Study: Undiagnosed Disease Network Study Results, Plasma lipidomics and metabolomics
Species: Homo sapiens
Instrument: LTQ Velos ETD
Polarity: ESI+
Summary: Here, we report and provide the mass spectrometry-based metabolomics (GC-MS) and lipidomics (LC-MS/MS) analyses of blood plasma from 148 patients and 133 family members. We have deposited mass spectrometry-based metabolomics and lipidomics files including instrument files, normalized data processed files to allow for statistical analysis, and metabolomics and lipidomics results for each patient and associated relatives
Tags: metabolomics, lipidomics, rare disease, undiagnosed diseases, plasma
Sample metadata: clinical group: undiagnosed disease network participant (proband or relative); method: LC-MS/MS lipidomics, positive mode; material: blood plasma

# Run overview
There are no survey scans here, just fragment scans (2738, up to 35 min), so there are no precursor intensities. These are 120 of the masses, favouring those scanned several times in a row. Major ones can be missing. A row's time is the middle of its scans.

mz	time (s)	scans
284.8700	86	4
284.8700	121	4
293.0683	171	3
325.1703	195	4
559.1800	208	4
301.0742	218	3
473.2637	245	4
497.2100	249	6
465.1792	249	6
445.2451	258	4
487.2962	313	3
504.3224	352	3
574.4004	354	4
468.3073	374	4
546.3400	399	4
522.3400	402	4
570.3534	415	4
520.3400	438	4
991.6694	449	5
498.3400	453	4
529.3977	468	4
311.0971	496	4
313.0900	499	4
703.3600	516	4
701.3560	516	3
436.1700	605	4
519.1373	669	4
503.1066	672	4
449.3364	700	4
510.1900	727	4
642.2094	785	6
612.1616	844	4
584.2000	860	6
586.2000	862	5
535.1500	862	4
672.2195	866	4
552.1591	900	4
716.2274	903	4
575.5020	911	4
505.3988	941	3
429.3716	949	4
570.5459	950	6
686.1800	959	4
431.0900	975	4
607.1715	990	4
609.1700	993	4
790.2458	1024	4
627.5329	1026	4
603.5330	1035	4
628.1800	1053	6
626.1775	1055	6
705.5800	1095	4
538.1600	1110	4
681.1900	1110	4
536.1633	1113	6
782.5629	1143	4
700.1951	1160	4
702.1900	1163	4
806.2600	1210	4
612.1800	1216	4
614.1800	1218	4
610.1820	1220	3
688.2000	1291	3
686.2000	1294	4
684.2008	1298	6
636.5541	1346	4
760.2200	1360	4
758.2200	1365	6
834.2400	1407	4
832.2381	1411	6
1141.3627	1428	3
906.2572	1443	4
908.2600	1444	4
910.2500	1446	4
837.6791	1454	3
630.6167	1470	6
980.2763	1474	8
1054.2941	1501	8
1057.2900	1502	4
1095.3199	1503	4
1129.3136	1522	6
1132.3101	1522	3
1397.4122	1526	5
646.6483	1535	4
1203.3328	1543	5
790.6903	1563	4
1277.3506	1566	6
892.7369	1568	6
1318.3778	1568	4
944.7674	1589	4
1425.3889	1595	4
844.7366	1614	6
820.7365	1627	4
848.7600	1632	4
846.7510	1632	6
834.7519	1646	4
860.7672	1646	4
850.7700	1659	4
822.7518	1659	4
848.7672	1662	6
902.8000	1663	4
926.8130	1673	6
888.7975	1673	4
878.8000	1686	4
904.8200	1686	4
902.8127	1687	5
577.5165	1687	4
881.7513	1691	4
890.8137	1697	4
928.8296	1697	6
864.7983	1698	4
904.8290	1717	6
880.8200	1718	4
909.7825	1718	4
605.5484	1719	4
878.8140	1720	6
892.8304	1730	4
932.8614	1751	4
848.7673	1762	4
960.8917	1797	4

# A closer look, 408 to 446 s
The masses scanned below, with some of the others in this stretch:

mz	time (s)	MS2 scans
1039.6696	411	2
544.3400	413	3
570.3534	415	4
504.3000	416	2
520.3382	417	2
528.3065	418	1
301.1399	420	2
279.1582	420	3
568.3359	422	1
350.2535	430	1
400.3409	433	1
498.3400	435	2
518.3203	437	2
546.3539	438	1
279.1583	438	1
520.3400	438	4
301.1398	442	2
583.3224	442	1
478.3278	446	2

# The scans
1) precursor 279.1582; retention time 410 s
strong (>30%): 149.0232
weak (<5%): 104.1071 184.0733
[M+H]+ of C16H22O4; a weak lead is Dibutyl phthalate, CCCCOC(=O)c1ccccc1C(=O)OCCCC or something close to it. Likely class: Benzene and substituted derivatives.
Fragment ions: 149.0232 C8H5O3+

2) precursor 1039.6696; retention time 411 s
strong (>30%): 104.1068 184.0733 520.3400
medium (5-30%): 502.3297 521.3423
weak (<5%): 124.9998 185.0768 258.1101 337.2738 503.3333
Ion formula probably C52H101N2O14P2+. Likely class: Glycerophospholipids.
Fragment ions: 104.1068 C5H14NO+ | 184.0733 C5H15NO4P+

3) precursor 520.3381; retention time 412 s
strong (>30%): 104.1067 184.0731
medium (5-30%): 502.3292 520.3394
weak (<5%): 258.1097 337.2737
lysophosphatidylcholine; LPC 18:2; C26H50NO7P; [M+H]+.
Fragment ions: 104.1067 C5H14NO+ | 184.0731 C5H15NO4P+ | 502.3292 C26H49NO6P+ (loss of H2O) | 520.3394 C26H51NO7P+ (precursor)

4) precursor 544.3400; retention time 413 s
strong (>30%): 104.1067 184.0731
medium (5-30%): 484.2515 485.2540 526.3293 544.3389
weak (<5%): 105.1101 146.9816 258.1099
Probably LPC 20:4, C28H50NO7P, as [M+H]+.
Fragment ions: 104.1067 C5H14NO+ | 184.0731 C5H15NO4P+ | 526.3293 C28H49NO6P+ (loss of H2O) | 544.3389 C28H51NO7P+ (precursor)

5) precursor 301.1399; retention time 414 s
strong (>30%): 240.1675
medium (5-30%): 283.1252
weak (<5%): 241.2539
The ion is C16H22NaO4+. This ion alone may not settle the call.

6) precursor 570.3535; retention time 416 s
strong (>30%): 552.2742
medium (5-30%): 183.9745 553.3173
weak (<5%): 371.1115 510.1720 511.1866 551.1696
The ion is C30H53NO7P+. A better scan would help confirm this. Much of the strong signal is not assigned to this ion.

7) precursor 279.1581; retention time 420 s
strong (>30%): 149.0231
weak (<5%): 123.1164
Ion C16H23O4+, likely [M+H]+ of C16H22O4; structure open.
Fragment ions: 149.0231 C8H5O3+

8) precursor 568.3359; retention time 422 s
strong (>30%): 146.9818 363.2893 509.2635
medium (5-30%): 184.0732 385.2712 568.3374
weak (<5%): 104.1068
Lipid LPC 20:3 (C28H52NO7P, [M+Na]+); chains and positions are not fixed.
Fragment ions: 104.1068 C5H14NO+ | 146.9818 C2H5NaO4P+ | 363.2893 C23H39O3+ | 509.2635 C25H43NaO7P+ (loss of C3H9N) | 568.3374 C28H52NNaO7P+ (precursor)

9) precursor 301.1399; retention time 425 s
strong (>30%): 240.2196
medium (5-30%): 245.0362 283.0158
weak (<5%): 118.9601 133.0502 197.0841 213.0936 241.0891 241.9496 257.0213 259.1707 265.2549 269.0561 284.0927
The ion is C16H22NaO4+. This ion alone may not settle the call.

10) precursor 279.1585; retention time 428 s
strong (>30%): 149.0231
Ion C16H23O4+, likely [M+H]+ of C16H22O4; structure open. Likely class: Benzene and substituted derivatives.
Fragment ions: 149.0231 C8H5O3+

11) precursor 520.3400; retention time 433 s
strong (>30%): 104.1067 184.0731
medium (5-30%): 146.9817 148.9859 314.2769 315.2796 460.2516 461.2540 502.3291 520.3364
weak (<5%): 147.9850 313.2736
Tentatively the lipid LPC 18:2 (C26H50NO7P, [M+H]+).
Fragment ions: 104.1067 C5H14NO+ | 184.0731 C5H15NO4P+ | 313.2736 C19H37O3+ | 502.3291 C26H49NO6P+ (loss of H2O) | 520.3364 C26H51NO7P+ (precursor)

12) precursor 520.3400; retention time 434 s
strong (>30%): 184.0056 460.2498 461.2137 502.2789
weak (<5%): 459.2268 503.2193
Ion formula probably C26H51NO7P+. A better scan would help confirm this. Much of the strong signal is not assigned to this ion.

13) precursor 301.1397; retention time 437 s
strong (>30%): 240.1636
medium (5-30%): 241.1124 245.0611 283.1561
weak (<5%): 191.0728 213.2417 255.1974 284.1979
Ion formula probably C16H22NaO4+. This ion alone may not settle the call. Much of the strong signal is not assigned to this ion.

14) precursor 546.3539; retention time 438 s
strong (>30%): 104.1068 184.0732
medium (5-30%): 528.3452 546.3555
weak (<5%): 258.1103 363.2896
lysophosphatidylcholine; LPC 20:3; C28H52NO7P; [M+H]+.
Fragment ions: 104.1068 C5H14NO+ | 184.0732 C5H15NO4P+ | 528.3452 C28H51NO6P+ (loss of H2O) | 546.3555 C28H53NO7P+ (precursor)

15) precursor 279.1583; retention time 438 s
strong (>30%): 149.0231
Ion C16H23O4+, likely [M+H]+ of C16H22O4; structure open. Likely class: Benzene and substituted derivatives.
Fragment ions: 149.0231 C8H5O3+

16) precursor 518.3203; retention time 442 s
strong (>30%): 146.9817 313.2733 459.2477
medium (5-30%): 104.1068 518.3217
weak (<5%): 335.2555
Tentatively the lipid LPC 16:0 (C24H50NO7P, [M+Na]+).
Fragment ions: 104.1068 C5H14NO+ | 146.9817 C2H5NaO4P+ | 313.2733 C19H37O3+ | 459.2477 C21H41NaO7P+ (loss of C3H9N) | 518.3217 C24H50NNaO7P+ (precursor)

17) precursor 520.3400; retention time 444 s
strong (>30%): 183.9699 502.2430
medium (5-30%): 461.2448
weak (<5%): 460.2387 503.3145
The ion is C26H51NO7P+. A better scan would help confirm this. Much of the strong signal is not assigned to this ion.

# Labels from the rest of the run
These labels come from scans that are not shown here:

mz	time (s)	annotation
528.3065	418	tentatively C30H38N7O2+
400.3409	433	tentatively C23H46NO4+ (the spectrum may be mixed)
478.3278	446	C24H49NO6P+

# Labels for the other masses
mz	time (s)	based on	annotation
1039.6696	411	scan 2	tentatively C52H101N2O14P2+
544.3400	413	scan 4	likely LPC 20:4, C28H50NO7P [M+H]+
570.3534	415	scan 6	probably C30H53NO7P+ (the spectrum may be mixed)
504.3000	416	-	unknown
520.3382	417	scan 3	LPC 18:2, C26H50NO7P [M+H]+
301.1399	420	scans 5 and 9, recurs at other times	probably C16H22NaO4+ (perhaps background, or a peak's tail)
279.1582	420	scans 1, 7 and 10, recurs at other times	tentatively Dibutyl phthalate or an isomer, C16H22O4 [M+H]+, usually a lab contaminant (perhaps background, or a peak's tail)
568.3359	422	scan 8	LPC 20:3, C28H52NO7P [M+Na]+
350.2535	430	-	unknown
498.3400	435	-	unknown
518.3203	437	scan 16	tentatively LPC 16:0, C24H50NO7P [M+Na]+
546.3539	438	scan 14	LPC 20:3, C28H52NO7P [M+H]+
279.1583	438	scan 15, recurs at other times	probably C16H22O4 [M+H]+ (perhaps background, or a peak's tail)
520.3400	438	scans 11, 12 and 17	tentatively LPC 18:2, C26H50NO7P [M+H]+
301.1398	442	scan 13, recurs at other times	tentatively C16H22NaO4+ (the spectrum may be mixed) (perhaps background, or a peak's tail)
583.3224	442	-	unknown